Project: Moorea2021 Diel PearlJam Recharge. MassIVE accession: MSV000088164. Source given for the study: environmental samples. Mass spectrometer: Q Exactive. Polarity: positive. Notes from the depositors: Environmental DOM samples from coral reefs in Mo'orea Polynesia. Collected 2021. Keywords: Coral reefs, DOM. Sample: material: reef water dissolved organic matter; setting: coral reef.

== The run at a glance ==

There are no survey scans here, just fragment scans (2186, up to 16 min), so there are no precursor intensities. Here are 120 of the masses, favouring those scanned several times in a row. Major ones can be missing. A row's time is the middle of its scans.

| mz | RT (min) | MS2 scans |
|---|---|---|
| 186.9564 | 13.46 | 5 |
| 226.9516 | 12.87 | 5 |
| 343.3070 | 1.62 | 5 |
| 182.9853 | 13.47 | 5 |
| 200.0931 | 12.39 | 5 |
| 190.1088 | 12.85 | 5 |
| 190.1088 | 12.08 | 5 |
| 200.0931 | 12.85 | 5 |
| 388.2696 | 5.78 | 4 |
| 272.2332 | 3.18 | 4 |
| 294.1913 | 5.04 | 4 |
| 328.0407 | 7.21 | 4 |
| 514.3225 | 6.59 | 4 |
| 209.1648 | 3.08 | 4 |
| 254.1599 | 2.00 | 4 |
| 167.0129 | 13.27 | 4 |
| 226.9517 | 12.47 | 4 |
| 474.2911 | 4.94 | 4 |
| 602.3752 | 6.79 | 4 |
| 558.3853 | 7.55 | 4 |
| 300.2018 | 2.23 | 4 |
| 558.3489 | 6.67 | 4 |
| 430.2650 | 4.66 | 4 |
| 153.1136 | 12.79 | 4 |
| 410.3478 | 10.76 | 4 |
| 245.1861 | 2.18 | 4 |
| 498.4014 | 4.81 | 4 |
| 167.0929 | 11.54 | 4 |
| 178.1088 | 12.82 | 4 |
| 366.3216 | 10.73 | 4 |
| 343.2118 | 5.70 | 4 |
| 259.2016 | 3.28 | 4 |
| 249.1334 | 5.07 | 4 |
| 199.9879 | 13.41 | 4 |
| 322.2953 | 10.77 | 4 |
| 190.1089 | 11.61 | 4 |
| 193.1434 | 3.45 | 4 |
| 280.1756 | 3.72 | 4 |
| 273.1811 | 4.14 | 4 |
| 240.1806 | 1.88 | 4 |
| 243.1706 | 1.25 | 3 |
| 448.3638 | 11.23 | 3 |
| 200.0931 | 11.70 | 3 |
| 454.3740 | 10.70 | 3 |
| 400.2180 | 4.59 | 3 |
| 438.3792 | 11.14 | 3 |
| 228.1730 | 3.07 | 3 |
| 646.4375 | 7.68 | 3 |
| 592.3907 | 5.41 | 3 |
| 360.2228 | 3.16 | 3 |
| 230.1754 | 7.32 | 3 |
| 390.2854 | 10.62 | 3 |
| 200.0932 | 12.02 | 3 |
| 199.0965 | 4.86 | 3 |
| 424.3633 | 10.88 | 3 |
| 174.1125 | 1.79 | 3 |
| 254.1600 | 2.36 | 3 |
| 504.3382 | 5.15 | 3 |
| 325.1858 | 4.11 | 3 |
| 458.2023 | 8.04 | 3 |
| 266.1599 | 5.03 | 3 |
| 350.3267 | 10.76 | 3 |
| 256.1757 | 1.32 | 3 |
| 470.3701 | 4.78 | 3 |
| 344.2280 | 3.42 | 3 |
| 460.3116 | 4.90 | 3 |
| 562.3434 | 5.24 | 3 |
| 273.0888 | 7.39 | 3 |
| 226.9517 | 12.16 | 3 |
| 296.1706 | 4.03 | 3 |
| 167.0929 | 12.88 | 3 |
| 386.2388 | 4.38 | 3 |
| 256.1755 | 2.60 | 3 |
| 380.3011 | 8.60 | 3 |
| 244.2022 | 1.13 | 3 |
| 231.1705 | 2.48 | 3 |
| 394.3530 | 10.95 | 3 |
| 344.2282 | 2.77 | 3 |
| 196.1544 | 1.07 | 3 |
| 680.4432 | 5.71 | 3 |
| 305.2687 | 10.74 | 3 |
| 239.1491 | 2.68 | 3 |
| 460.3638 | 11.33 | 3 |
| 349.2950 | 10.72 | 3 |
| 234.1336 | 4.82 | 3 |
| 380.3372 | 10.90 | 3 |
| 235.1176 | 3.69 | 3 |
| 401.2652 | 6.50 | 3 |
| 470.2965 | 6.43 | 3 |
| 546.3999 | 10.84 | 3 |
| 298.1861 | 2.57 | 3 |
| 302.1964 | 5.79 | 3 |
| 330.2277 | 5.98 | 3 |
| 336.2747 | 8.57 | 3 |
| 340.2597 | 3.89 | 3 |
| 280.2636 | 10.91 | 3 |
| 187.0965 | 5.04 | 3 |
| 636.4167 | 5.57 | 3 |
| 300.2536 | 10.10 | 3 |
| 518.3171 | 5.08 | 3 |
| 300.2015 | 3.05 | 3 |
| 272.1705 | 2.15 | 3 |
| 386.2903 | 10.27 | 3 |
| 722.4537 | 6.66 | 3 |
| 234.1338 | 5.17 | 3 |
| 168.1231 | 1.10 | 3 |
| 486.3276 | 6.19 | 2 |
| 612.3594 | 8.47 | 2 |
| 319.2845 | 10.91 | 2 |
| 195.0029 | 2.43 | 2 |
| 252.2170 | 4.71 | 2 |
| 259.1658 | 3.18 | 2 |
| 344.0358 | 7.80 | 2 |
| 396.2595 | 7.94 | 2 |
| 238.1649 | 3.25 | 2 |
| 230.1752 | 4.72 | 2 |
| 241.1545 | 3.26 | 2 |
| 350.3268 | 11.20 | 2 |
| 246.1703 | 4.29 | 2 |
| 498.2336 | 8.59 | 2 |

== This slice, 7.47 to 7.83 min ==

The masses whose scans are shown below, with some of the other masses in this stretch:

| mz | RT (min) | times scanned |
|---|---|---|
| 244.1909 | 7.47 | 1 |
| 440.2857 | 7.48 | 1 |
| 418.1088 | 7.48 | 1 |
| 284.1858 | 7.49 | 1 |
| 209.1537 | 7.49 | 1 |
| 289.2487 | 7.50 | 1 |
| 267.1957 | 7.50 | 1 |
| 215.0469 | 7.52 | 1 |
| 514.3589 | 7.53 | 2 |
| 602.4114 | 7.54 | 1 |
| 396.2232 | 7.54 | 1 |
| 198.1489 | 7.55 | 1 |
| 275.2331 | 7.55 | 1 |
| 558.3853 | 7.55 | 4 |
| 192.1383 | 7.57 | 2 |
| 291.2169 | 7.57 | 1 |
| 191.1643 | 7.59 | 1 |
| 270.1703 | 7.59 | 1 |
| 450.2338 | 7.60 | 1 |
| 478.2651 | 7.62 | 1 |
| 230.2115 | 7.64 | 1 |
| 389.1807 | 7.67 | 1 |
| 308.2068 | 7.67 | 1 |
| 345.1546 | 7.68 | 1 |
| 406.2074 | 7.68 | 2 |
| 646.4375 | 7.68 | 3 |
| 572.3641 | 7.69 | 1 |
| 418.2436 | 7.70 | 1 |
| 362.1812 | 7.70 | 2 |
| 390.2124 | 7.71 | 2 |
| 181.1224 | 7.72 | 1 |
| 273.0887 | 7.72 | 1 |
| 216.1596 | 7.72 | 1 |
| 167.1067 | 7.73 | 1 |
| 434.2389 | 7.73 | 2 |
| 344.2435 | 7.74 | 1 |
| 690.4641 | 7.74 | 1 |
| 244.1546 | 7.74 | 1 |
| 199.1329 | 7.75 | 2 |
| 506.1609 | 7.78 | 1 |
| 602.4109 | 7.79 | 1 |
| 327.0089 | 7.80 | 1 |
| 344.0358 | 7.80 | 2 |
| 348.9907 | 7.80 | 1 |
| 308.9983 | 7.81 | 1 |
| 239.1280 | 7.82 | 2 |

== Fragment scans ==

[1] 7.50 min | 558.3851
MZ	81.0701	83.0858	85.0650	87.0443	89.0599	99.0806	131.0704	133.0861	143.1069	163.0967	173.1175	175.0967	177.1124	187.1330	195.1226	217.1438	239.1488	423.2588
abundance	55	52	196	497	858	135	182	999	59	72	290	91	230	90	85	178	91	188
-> C26H56NO11+; most likely C26H52O11 as [M+NH4]+. No structure assigned. Confidence 0.96.
Peak assignments: 81.0701: C6H9+; 83.0858: C6H11+; 85.0650: C5H9O+; 87.0443: C4H7O2+; 89.0599: C4H9O2+; 99.0806: C6H11O+; 131.0704: C6H11O3+; 133.0861: C6H13O3+; 143.1069: C8H15O2+; 163.0967: C7H15O4+; 173.1175: C9H17O3+; 175.0967: C8H15O4+; 177.1124: C8H17O4+; 187.1330: C10H19O3+; 195.1226: C8H19O5+; 217.1438: C11H21O4+; 239.1488: C10H23O6+

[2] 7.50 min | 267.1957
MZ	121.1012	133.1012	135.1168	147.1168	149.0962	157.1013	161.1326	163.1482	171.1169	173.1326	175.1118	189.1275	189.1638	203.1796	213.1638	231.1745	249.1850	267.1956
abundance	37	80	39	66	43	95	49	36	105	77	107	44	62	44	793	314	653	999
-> C16H27O3+; most likely C16H26O3 as [M+H]+. No structure assigned. Confidence 0.95.
Peak assignments: 121.1012: C9H13+ (C7H14O3 lost); 133.1012: C10H13+ (C6H14O3 lost); 135.1168: C10H15+ (C6H12O3 lost); 147.1168: C11H15+ (C5H12O3 lost); 149.0962: C10H13O+ (C6H14O2 lost); 161.1326: C12H17+ (C4H10O3 lost); 163.1482: C12H19+ (C4H8O3 lost); 171.1169: C13H15+; 173.1326: C13H17+; 189.1275: C13H17O+; 189.1638: C14H21+ (C2H6O3 lost); 203.1796: C15H23+ (CH2O2 + H2O lost); 213.1638: C16H21+ (3 H2O lost); 231.1745: C16H23O+ (2 H2O lost); 249.1850: C16H25O2+ (H2O lost); 267.1956: C16H27O3+ precursor

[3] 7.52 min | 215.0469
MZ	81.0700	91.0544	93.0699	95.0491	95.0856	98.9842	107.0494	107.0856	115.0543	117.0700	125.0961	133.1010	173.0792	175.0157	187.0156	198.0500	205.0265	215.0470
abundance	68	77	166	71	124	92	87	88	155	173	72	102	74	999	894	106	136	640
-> C9H12O4P+; most likely C9H11O4P as [M+H]+. No structure assigned. Confidence 0.90.
Peak assignments: 81.0700: C6H9+ (C3H3O4P lost); 91.0544: C7H7+ (C2H5O4P lost); 93.0699: C7H9+ (C2H3O4P lost); 95.0491: C6H7O+ (C3H5O3P lost); 95.0856: C7H11+ (C2HO4P lost); 98.9842: H4O4P+ (C9H8 lost); 107.0494: C7H7O+ (C2H5O3P lost); 107.0856: C8H11+ (CHO4P lost); 115.0543: C9H7+; 117.0700: C9H9+ (H3PO4 lost); 175.0157: C6H8O4P+ (C3H4 lost); 187.0156: C7H8O4P+ (C2H4 lost); 215.0470: C9H12O4P+ precursor

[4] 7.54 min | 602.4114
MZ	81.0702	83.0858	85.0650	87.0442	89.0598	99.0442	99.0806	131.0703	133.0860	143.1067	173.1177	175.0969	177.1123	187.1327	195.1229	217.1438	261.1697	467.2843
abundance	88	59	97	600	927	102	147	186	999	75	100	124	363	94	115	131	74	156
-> C28H60NO12+; most likely C28H56O12 as [M+NH4]+. No structure assigned. Confidence 0.91.
Peak assignments: 81.0702: C6H9+; 83.0858: C6H11+; 85.0650: C5H9O+; 87.0442: C4H7O2+; 89.0598: C4H9O2+; 99.0442: C5H7O2+; 99.0806: C6H11O+; 131.0703: C6H11O3+; 133.0860: C6H13O3+; 143.1067: C8H15O2+; 173.1177: C9H17O3+; 175.0969: C8H15O4+; 177.1123: C8H17O4+; 187.1327: C10H19O3+; 195.1229: C8H19O5+; 217.1438: C11H21O4+; 261.1697: C13H25O5+

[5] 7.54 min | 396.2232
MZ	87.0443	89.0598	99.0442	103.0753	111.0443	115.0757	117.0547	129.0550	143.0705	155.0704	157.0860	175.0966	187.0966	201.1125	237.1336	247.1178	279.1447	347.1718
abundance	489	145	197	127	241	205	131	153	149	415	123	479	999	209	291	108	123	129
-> Best ion formula, uncertain: C17H34NO9+. Confidence 0.56.
Peak assignments: 87.0443: C4H7O2+; 89.0598: C4H9O2+; 99.0442: C5H7O2+; 103.0753: C5H11O2+; 111.0443: C6H7O2+; 115.0757: C6H11O2+; 117.0547: C5H9O3+; 129.0550: C6H9O3+; 143.0705: C7H11O3+; 155.0704: C8H11O3+; 157.0860: C8H13O3+; 175.0966: C8H15O4+; 187.0966: C9H15O4+; 201.1125: C10H17O4+ (C7H17NO5 lost); 237.1336: C10H21O6+ (C7H13NO3 lost); 247.1178: C11H19O6+ (C6H15NO3 lost); 279.1447: C12H23O7+ (C5H11NO2 lost); 347.1718: C16H27O8+

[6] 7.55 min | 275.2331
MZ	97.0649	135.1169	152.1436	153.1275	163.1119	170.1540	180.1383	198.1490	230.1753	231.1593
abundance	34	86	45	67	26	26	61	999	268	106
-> Best ion formula, uncertain: C14H31N2O3+. Confidence 0.67.
Peak assignments: 135.1169: C10H15+; 180.1383: C11H18NO+; 198.1490: C11H20NO2+; 230.1753: C12H24NO3+ (C2H7N lost)

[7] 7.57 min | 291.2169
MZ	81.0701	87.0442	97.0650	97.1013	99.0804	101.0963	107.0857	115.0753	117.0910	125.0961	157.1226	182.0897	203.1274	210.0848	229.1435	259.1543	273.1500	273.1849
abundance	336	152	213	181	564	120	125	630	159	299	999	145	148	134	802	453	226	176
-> C15H31O5+; most likely C15H30O5 as [M+H]+. No structure assigned. A better scan would help confirm this. Confidence 0.77.
Peak assignments: 81.0701: C6H9+; 87.0442: C4H7O2+; 97.0650: C6H9O+; 97.1013: C7H13+ (C8H18O5 lost); 99.0804: C6H11O+ (C9H20O4 lost); 101.0963: C6H13O+ (C9H18O4 lost); 107.0857: C8H11+; 115.0753: C6H11O2+ (C9H20O3 lost); 117.0910: C6H13O2+ (C9H18O3 lost); 125.0961: C8H13O+; 157.1226: C9H17O2+ (C6H14O3 lost); 203.1274: C10H19O4+ (C5H12O lost); 229.1435: C12H21O4+

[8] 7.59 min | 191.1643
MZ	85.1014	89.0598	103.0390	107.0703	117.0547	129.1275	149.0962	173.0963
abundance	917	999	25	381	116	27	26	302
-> C10H23O3+; most likely C10H22O3 as [M+H]+. No structure assigned. Confidence 0.98. Likely class: Organooxygen compounds.
Possible structures for C10H22O3 [M+H]+ (probability): 0.29 2-[2-(Hexyloxy)ethoxy]ethanol, CCCCCCOCCOCCO; 0.04 2-[2-(3-methylpentoxy)ethoxy]ethanol, CCC(C)CCOCCOCCO; 0.67 something else
Peak assignments: 85.1014: C6H13+ (C4H10O3 lost); 89.0598: C4H9O2+ (C6H14O lost); 107.0703: C4H11O3+ (C6H12 lost)

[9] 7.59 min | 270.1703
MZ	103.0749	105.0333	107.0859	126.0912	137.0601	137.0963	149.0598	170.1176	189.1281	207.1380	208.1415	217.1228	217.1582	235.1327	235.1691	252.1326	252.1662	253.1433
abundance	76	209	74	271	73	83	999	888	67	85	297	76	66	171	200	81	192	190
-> Ion formula C14H24NO4+; adduct and structure open. Confidence 0.93.
Peak assignments: 103.0749: C5H11O2+ (C9H13NO2 lost); 105.0333: C7H5O+; 107.0859: C8H11+ (C6H13NO4 lost); 137.0601: C8H9O2+ (C6H15NO2 lost); 137.0963: C9H13O+ (C5H11NO3 lost); 170.1176: C9H16NO2+ (C5H8O2 lost); 189.1281: C13H17O+; 207.1380: C13H19O2+ (CH5NO2 lost); 217.1228: C14H17O2+ (2 H2O + NH3 lost); 235.1327: C14H19O3+ (H2O + NH3 lost); 253.1433: C14H21O4+ (NH3 lost)

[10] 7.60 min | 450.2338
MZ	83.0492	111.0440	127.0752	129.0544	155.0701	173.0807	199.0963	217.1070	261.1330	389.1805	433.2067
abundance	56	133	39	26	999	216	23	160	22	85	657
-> [M+NH4]+ of C20H32O10, probably 1,4,7,14,17,20-hexaoxacyclohexacosane-8,13,21,26-tetrone, O=C1CCCCC(=O)OCCOCCOC(=O)CCCCC(=O)OCCOCCO1. Confidence 0.73. Likely class: Carboxylic acids and derivatives.
Possible structures for C20H32O10 [M+NH4]+ (probability): 0.73 1,4,7,14,17,20-hexaoxacyclohexacosane-8,13,21,26-tetrone, O=C1CCCCC(=O)OCCOCCOC(=O)CCCCC(=O)OCCOCCO1; 0.27 something else
Peak assignments: 83.0492: C5H7O+; 111.0440: C6H7O2+; 155.0701: C8H11O3+; 173.0807: C8H13O4+; 217.1070: C10H17O5+; 389.1805: C18H29O9+ (C2H7NO lost); 433.2067: C20H33O10+ (NH3 lost)

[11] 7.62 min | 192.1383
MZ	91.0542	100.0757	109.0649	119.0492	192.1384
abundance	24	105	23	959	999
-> DEET, CCN(CC)C(=O)c1cccc(C)c1; C12H17NO, [M+H]+. No standard was run. Confidence 0.94. Likely class: Benzene and substituted derivatives.
Possible structures for C12H17NO [M+H]+ (probability): 0.94 DEET, CCN(CC)C(=O)c1cccc(C)c1; 0.06 something else
Peak assignments: 100.0757: C5H10NO+ from *C(=O)N(CC)CC; 119.0492: C8H7O+ from *C(=O)c1cccc(C)c1; 192.1384: C12H18NO+ precursor

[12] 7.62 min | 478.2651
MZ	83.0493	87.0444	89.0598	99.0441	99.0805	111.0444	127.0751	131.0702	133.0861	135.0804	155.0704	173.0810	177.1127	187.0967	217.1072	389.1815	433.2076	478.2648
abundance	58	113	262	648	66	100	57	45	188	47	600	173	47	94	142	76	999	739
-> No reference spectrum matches. Ranked ion formulas (unconfirmed): C22H40NO10+ 0.88. If C22H40NO10+: peaks explained: 433.2076 C20H33O10+, 389.1815 C18H29O9+, 217.1072 C10H17O5+, 187.0967 C9H15O4+, 177.1127 C8H17O4+, 173.0810 C8H13O4+, 155.0704 C8H11O3+, 135.0804 C9H11O+, 133.0861 C6H13O3+, 131.0702 C6H11O3+, 127.0751 C7H11O2+, 111.0444 C6H7O2+, 99.0805 C6H11O+, 99.0441 C5H7O2+, 89.0598 C4H9O2+, 87.0444 C4H7O2+, 83.0493 C5H7O+. Losses from the precursor: C2H7N to 433.2076.

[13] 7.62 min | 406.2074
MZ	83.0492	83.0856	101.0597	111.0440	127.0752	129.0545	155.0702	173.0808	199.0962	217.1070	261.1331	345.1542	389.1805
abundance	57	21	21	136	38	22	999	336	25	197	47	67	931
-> [M+NH4]+ of C18H28O9; best candidate, uncertain: 1,4,7,14,17-pentaoxacyclotricosane-8,13,18,23-tetrone, O=C1CCCCC(=O)OCCOC(=O)CCCCC(=O)OCCOCCO1. Confidence 0.64. Likely class: Carboxylic acids and derivatives.
Possible structures for C18H28O9 [M+NH4]+ (probability): 0.64 1,4,7,14,17-pentaoxacyclotricosane-8,13,18,23-tetrone, O=C1CCCCC(=O)OCCOC(=O)CCCCC(=O)OCCOCCO1; 0.36 something else
Peak assignments: 83.0492: C5H7O+; 111.0440: C6H7O2+; 155.0702: C8H11O3+; 173.0808: C8H13O4+; 217.1070: C10H17O5+ (C8H15NO4 lost); 261.1331: C12H21O6+ (C6H11NO3 lost); 345.1542: C16H25O8+ (C2H7NO lost); 389.1805: C18H29O9+ (NH3 lost)

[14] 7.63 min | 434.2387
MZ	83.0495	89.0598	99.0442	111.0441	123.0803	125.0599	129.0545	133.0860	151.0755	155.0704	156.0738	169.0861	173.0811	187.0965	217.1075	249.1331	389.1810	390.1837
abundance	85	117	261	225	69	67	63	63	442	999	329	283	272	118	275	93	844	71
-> Best ion formula, uncertain: C20H36NO9+. Confidence 0.55.
Peak assignments: 83.0495: C5H7O+; 89.0598: C4H9O2+; 99.0442: C5H7O2+; 111.0441: C6H7O2+; 123.0803: C8H11O+; 125.0599: C7H9O2+; 129.0545: C6H9O3+; 133.0860: C6H13O3+; 151.0755: C9H11O2+; 155.0704: C8H11O3+; 169.0861: C9H13O3+; 173.0811: C8H13O4+; 187.0965: C9H15O4+; 217.1075: C10H17O5+; 249.1331: C11H21O6+ (C9H15NO3 lost); 389.1810: C18H29O9+ (C2H7N lost)

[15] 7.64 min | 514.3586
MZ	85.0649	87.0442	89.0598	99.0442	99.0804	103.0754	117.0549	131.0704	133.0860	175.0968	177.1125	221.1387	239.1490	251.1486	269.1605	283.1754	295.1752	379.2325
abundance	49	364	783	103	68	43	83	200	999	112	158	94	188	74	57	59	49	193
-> C24H52NO10+; most likely C24H48O10 as [M+NH4]+. No structure assigned. Confidence 0.96.
Peak assignments: 85.0649: C5H9O+; 87.0442: C4H7O2+; 89.0598: C4H9O2+; 99.0442: C5H7O2+; 99.0804: C6H11O+; 103.0754: C5H11O2+; 117.0549: C5H9O3+; 131.0704: C6H11O3+; 133.0860: C6H13O3+; 175.0968: C8H15O4+; 177.1125: C8H17O4+; 221.1387: C10H21O5+; 239.1490: C10H23O6+; 251.1486: C11H23O6+; 269.1605: C11H25O7+; 283.1754: C12H27O7+; 295.1752: C13H27O7+

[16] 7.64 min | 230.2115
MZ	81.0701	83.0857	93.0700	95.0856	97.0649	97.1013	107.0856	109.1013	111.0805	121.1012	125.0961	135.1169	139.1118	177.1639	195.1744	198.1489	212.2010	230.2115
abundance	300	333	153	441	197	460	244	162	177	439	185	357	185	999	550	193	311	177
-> Ion formula C13H28NO2+; adduct and structure open. Confidence 0.99. Likely class: Fatty Acyls.
Peak assignments: 81.0701: C6H9+; 83.0857: C6H11+ (C7H17NO2 lost); 93.0700: C7H9+; 95.0856: C7H11+; 97.0649: C6H9O+; 97.1013: C7H13+ (C6H15NO2 lost); 107.0856: C8H11+; 109.1013: C8H13+; 111.0805: C7H11O+; 121.1012: C9H13+; 125.0961: C8H13O+; 135.1169: C10H15+; 177.1639: C13H21+ (2 H2O + NH3 lost); 195.1744: C13H23O+ (H2O + NH3 lost); 212.2010: C13H26NO+ (H2O lost); 230.2115: C13H28NO2+ precursor

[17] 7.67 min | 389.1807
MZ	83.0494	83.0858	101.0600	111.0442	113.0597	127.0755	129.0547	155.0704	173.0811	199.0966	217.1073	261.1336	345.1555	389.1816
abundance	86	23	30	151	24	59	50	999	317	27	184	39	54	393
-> Elutes with scan 13, and the two masses fit one molecule, C18H28O9, as [M+NH4]+ there and [M+H]+ here. [M+H]+ of C18H28O9; best candidate, uncertain: 1,4,7,14,17-pentaoxacyclotricosane-8,13,18,23-tetrone, O=C1CCCCC(=O)OCCOC(=O)CCCCC(=O)OCCOCCO1. Confidence 0.64.
Possible structures for C18H28O9 [M+H]+ (probability): 0.64 1,4,7,14,17-pentaoxacyclotricosane-8,13,18,23-tetrone, O=C1CCCCC(=O)OCCOC(=O)CCCCC(=O)OCCOCCO1; 0.36 something else
Peak assignments: 83.0494: C5H7O+; 111.0442: C6H7O2+; 127.0755: C7H11O2+; 129.0547: C6H9O3+; 155.0704: C8H11O3+; 173.0811: C8H13O4+; 217.1073: C10H17O5+ (C8H12O4 lost); 345.1555: C16H25O8+ (C2H4O lost); 389.1816: C18H29O9+ precursor

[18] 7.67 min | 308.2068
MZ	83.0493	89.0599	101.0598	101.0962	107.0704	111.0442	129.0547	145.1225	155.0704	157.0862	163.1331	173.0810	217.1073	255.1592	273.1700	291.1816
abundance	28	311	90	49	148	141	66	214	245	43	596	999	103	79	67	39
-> Ion formula C14H30NO6+; adduct and structure open. Confidence 1.00.
Peak assignments: 89.0599: C4H9O2+; 101.0598: C5H9O2+; 101.0962: C6H13O+; 107.0704: C4H11O3+; 111.0442: C6H7O2+; 129.0547: C6H9O3+; 145.1225: C8H17O2+ (C6H13NO4 lost); 155.0704: C8H11O3+; 157.0862: C8H13O3+; 163.1331: C8H19O3+ (C6H11NO3 lost); 255.1592: C14H23O4+ (2 H2O + NH3 lost); 273.1700: C14H25O5+ (H2O + NH3 lost)

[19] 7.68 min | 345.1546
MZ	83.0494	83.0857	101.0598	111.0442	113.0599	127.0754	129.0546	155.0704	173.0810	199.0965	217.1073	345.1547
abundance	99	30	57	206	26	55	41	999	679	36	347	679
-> Ion formula C16H25O8+; adduct and structure open. Confidence 0.92.
Peak assignments: 83.0494: C5H7O+; 101.0598: C5H9O2+; 111.0442: C6H7O2+; 127.0754: C7H11O2+; 129.0546: C6H9O3+; 155.0704: C8H11O3+ (C8H14O5 lost); 173.0810: C8H13O4+ (C8H12O4 lost); 217.1073: C10H17O5+ (C6H8O3 lost); 345.1547: C16H25O8+ precursor

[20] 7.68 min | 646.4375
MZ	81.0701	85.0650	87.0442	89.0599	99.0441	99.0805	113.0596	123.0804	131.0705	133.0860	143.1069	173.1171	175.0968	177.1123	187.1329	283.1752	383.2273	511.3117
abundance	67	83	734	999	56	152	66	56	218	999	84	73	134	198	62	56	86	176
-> C30H64NO13+; most likely C30H60O13 as [M+NH4]+. No structure assigned. Confidence 0.90.
Possible structures for C30H60O13 [M+NH4]+ (probability): 0.11 C=CCOCCOCCOCCOCCOCCOCCOCCOCCOCCOCCOCCOCCOC(C)C; 0.05 OCCOCCOCCOCCOCCOCCOCCOCCOCCOCCOCCOCCOC1CCCCC1 (in silico); 0.84 something else
Peak assignments: 81.0701: C6H9+; 85.0650: C5H9O+; 87.0442: C4H7O2+; 89.0599: C4H9O2+; 99.0441: C5H7O2+; 99.0805: C6H11O+; 113.0596: C6H9O2+; 123.0804: C8H11O+; 131.0705: C6H11O3+; 133.0860: C6H13O3+; 143.1069: C8H15O2+; 173.1171: C9H17O3+; 175.0968: C8H15O4+; 177.1123: C8H17O4+; 187.1329: C10H19O3+; 283.1752: C12H27O7+; 383.2273: C17H35O9+

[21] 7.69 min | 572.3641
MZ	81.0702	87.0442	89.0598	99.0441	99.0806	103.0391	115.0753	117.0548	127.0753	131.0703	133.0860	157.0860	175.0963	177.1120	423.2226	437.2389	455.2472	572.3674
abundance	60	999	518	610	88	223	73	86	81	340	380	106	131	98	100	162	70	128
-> Best ion formula, uncertain: C26H54NO12+. Confidence 0.78.
Peak assignments: 81.0702: C6H9+; 87.0442: C4H7O2+; 89.0598: C4H9O2+; 99.0441: C5H7O2+; 99.0806: C6H11O+; 103.0391: C4H7O3+; 115.0753: C6H11O2+; 117.0548: C5H9O3+; 127.0753: C7H11O2+; 131.0703: C6H11O3+; 133.0860: C6H13O3+; 157.0860: C8H13O3+; 175.0963: C8H15O4+; 177.1120: C8H17O4+; 572.3674: C26H54NO12+ precursor

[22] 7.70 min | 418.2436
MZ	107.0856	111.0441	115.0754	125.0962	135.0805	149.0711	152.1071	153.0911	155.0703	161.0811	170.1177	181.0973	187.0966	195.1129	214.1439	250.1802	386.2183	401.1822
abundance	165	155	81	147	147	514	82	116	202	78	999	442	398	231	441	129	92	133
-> Best ion formula, uncertain: C20H36NO8+. This spectrum alone may not be enough to confirm it. Confidence 0.69.
Peak assignments: 107.0856: C8H11+; 111.0441: C6H7O2+; 115.0754: C6H11O2+; 125.0962: C8H13O+; 135.0805: C9H11O+; 152.1071: C9H14NO+; 153.0911: C9H13O2+; 155.0703: C8H11O3+; 161.0811: C7H13O4+; 170.1177: C9H16NO2+; 187.0966: C9H15O4+; 214.1439: C11H20NO3+; 250.1802: C15H24NO2+ (C5H12O6 lost); 386.2183: C19H32NO7+ (CH4O lost)

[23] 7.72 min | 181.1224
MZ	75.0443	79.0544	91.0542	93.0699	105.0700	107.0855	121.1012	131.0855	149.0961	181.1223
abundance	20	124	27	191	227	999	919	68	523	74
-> Ion formula C11H17O2+; adduct and structure open. Confidence 1.00.
Peak assignments: 79.0544: C6H7+ (C5H10O2 lost); 93.0699: C7H9+ (C4H8O2 lost); 105.0700: C8H9+ (C3H8O2 lost); 107.0855: C8H11+ (C3H6O2 lost); 121.1012: C9H13+ (C2H4O2 lost); 131.0855: C10H11+; 149.0961: C10H13O+ (CH4O lost); 181.1223: C11H17O2+ precursor

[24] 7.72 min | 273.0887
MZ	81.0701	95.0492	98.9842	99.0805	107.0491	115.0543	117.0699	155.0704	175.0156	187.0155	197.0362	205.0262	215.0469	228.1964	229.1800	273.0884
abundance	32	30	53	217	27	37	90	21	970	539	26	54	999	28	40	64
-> Best ion formula, uncertain: C12H18O5P+. Confidence 0.78.
Peak assignments: 98.9842: H4O4P+ (C12H14O lost); 99.0805: C6H11O+ (C6H7O4P lost); 117.0699: C9H9+ (C3H9O5P lost); 175.0156: C6H8O4P+ (C6H10O lost); 187.0155: C7H8O4P+ (C5H10O lost); 205.0262: C7H10O5P+ (C5H8 lost); 215.0469: C9H12O4P+ (C3H6O lost); 273.0884: C12H18O5P+ precursor

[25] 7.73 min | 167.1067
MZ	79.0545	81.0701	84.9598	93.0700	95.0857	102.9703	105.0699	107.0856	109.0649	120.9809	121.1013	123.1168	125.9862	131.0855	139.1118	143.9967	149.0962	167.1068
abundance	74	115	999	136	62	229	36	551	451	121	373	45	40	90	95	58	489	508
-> Ion formula C10H15O2+; adduct and structure open. Confidence 1.00.
Peak assignments: 79.0545: C6H7+ (C4H8O2 lost); 81.0701: C6H9+ (C4H6O2 lost); 93.0700: C7H9+ (C3H6O2 lost); 95.0857: C7H11+ (C3H4O2 lost); 107.0856: C8H11+ (C2H4O2 lost); 109.0649: C7H9O+ (C3H6O lost); 121.1013: C9H13+ (CH2O2 lost); 123.1168: C9H15+ (CO2 lost); 131.0855: C10H11+ (2 H2O lost); 139.1118: C9H15O+ (CO lost); 149.0962: C10H13O+ (H2O lost); 167.1068: C10H15O2+ precursor

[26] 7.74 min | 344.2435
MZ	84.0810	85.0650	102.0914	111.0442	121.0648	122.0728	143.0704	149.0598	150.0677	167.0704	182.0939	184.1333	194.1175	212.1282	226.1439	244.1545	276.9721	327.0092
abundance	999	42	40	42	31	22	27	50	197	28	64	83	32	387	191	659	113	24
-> Best ion formula, uncertain: C18H34NO5+. A better scan would help confirm this. Confidence 0.61.
Peak assignments: 84.0810: C5H10N+; 85.0650: C5H9O+; 102.0914: C5H12NO+; 111.0442: C6H7O2+; 149.0598: C9H9O2+; 150.0677: C9H10O2+•; 184.1333: C10H18NO2+ (C8H16O3 lost); 212.1282: C11H18NO3+ (C7H16O2 lost); 226.1439: C12H20NO3+ (C6H14O2 lost); 244.1545: C12H22NO4+ (C6H12O lost)

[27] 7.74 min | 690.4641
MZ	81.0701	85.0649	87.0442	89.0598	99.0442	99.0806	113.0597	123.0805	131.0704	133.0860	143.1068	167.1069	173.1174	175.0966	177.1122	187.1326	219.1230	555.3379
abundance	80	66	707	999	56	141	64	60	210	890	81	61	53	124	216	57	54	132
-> C32H68NO14+; most likely C32H64O14 as [M+NH4]+. No structure assigned. Confidence 0.93.
Peak assignments: 81.0701: C6H9+; 85.0649: C5H9O+; 87.0442: C4H7O2+; 89.0598: C4H9O2+; 99.0442: C5H7O2+; 99.0806: C6H11O+; 113.0597: C6H9O2+; 123.0805: C8H11O+; 131.0704: C6H11O3+; 133.0860: C6H13O3+; 143.1068: C8H15O2+; 167.1069: C10H15O2+; 173.1174: C9H17O3+; 175.0966: C8H15O4+; 177.1122: C8H17O4+; 187.1326: C10H19O3+; 219.1230: C10H19O5+

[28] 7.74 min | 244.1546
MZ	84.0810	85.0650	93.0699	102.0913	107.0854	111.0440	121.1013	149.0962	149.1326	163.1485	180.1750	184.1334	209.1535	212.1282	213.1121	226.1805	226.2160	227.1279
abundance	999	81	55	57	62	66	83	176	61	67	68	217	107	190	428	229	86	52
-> Ion formula C12H22NO4+; adduct and structure open. Confidence 0.99.
Peak assignments: 84.0810: C5H10N+ (C7H12O4 lost); 85.0650: C5H9O+ (C7H13NO3 lost); 93.0699: C7H9+ (C5H13NO4 lost); 102.0913: C5H12NO+ (C7H10O3 lost); 107.0854: C8H11+ (C4H11NO4 lost); 111.0440: C6H7O2+ (C6H15NO2 lost); 121.1013: C9H13+ (C3H9NO4 lost); 149.0962: C10H13O+; 149.1326: C11H17+ (CH5NO4 lost); 184.1334: C10H18NO2+ (C2H4O2 lost); 212.1282: C11H18NO3+ (CH4O lost); 213.1121: C11H17O4+ (CH5N lost); 227.1279: C12H19O4+ (NH3 lost)

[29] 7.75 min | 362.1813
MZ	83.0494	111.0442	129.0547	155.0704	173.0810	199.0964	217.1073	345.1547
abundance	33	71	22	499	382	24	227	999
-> [M+NH4]+ of C16H24O8; best candidate, uncertain: 1,4,11,14-tetraoxacycloicosane-5,10,15,20-tetrone, O=C1CCCCC(=O)OCCOC(=O)CCCCC(=O)OCCO1. Confidence 0.54. Likely class: Carboxylic acids and derivatives.
Possible structures for C16H24O8 [M+NH4]+ (probability): 0.54 1,4,11,14-tetraoxacycloicosane-5,10,15,20-tetrone, O=C1CCCCC(=O)OCCOC(=O)CCCCC(=O)OCCO1; 0.03 1,6,11,16-tetraoxacycloicosane-2,5,12,15-tetrone, O=C1CCC(=O)OCCCCOC(=O)CCC(=O)OCCCCO1; 0.43 something else
Peak assignments: 111.0442: C6H7O2+; 155.0704: C8H11O3+; 173.0810: C8H13O4+ (C8H15NO4 lost); 217.1073: C10H17O5+ (C6H11NO3 lost); 345.1547: C16H25O8+ (NH3 lost)

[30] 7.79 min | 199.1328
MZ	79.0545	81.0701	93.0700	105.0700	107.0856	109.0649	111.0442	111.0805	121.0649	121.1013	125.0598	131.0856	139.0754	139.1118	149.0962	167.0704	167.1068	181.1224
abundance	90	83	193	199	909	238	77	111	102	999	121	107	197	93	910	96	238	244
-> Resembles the [M+H]+ spectrum of Methyl jasmonate (CCC=CCC1C(=O)CCC1CC(=O)OC, m/z 225.1485); the precursor differs by -C2H2. Likely C11H18O3, observed as [M+H]+. The link is tentative.
Peak assignments: 79.0545: C6H7+ (C5H12O3 lost); 81.0701: C6H9+ (C5H10O3 lost); 93.0700: C7H9+ (C4H10O3 lost); 105.0700: C8H9+; 107.0856: C8H11+ (C3H8O3 lost); 109.0649: C7H9O+ (C4H10O2 lost); 111.0442: C6H7O2+ (C5H12O lost); 111.0805: C7H11O+ (C4H8O2 lost); 121.1013: C9H13+ (C2H6O3 lost); 125.0598: C7H9O2+ (C4H10O lost); 131.0856: C10H11+; 139.0754: C8H11O2+ (C3H8O lost); 139.1118: C9H15O+ (C2H4O2 lost); 149.0962: C10H13O+; 167.1068: C10H15O2+ (CH4O lost); 181.1224: C11H17O2+ (H2O lost)

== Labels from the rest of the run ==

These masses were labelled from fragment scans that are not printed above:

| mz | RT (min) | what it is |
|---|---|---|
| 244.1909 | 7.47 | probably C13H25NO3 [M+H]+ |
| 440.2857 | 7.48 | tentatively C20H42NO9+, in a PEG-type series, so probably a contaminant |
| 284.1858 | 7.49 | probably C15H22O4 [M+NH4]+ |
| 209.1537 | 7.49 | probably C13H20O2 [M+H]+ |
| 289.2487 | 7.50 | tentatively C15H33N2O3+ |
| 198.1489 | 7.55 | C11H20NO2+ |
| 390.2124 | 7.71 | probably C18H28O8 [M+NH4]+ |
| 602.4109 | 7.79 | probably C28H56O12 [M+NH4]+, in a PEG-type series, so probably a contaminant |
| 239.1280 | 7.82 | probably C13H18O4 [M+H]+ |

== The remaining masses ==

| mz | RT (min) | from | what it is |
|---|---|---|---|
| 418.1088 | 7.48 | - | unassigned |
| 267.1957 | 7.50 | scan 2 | probably C16H26O3 [M+H]+ |
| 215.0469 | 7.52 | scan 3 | probably C9H11O4P [M+H]+ |
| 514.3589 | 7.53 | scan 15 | probably C24H48O10 [M+NH4]+, in a PEG-type series, so probably a contaminant |
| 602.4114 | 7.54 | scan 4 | probably C28H56O12 [M+NH4]+, in a PEG-type series, so probably a contaminant |
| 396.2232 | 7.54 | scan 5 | tentatively C17H34NO9+ |
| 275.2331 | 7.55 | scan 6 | tentatively C14H31N2O3+ |
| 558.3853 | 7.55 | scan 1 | probably C26H52O11 [M+NH4]+, in a PEG-type series, so probably a contaminant |
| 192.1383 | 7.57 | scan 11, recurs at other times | DEET, C12H17NO [M+H]+ (perhaps background, or a peak's tail) |
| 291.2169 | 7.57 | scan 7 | probably C15H30O5 [M+H]+ |
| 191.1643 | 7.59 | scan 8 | probably C10H22O3 [M+H]+ |
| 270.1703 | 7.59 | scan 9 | C14H24NO4+ |
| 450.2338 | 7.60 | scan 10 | likely 1,4,7,14,17,20-hexaoxacyclohexacosane-8,13,21,26-tetrone, C20H32O10 [M+NH4]+, usually a lab contaminant |
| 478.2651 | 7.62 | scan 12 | unassigned |
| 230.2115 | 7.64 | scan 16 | C13H28NO2+ |
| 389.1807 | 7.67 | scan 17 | tentatively 1,4,7,14,17-pentaoxacyclotricosane-8,13,18,23-tetrone, C18H28O9 [M+H]+, usually a lab contaminant |
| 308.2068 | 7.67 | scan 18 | C14H30NO6+, in a PEG-type series, so probably a contaminant |
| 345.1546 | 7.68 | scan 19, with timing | probably [M+H]+ of the molecule that gives 362.1812 (C16H24O8), usually a lab contaminant |
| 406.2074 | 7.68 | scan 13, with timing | probably [M+NH4]+ of the molecule that gives 389.1807 (C18H28O9), usually a lab contaminant |
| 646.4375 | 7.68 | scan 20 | probably C30H60O13 [M+NH4]+, in a PEG-type series, so probably a contaminant |
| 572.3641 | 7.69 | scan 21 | tentatively C26H54NO12+ |
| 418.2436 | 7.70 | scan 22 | tentatively C20H36NO8+ |
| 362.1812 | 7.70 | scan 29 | tentatively 1,4,11,14-tetraoxacycloicosane-5,10,15,20-tetrone, C16H24O8 [M+NH4]+, usually a lab contaminant |
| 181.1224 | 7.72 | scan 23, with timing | probably [M+H-H2O]+ of the molecule that gives 199.1329 (C11H18O3) |
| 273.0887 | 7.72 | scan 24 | tentatively C12H18O5P+ |
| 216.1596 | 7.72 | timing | probably [M+NH4]+ of the molecule that gives 199.1329 (C11H18O3) |
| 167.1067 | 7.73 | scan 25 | C10H15O2+ |
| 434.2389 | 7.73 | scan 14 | tentatively C20H36NO9+ |
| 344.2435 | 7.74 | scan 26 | tentatively C18H34NO5+ |
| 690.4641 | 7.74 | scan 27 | probably C32H64O14 [M+NH4]+, in a PEG-type series, so probably a contaminant |
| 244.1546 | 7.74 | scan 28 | C12H22NO4+ |
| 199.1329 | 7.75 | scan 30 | probably C11H18O3 [M+H]+ |
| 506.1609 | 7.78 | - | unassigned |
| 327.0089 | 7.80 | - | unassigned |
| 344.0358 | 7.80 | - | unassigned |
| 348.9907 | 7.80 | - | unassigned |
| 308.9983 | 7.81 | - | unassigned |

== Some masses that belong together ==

- At 7.67 min, 2 masses probably come from one molecule, tentatively 1,4,7,14,17-pentaoxacyclotricosane-8,13,18,23-tetrone (C18H28O9), usually a lab contaminant: 389.1807 [M+H]+ and 406.2074 [M+NH4]+.
- At 7.70 min, 2 masses probably come from one molecule, tentatively 1,4,11,14-tetraoxacycloicosane-5,10,15,20-tetrone (C16H24O8), usually a lab contaminant: 362.1812 [M+NH4]+ and 345.1546 [M+H]+.
- At 7.75 min, 3 masses probably come from one molecule, C11H18O3: 199.1329 [M+H]+, 216.1596 [M+NH4]+ and 181.1224 [M+H-H2O]+.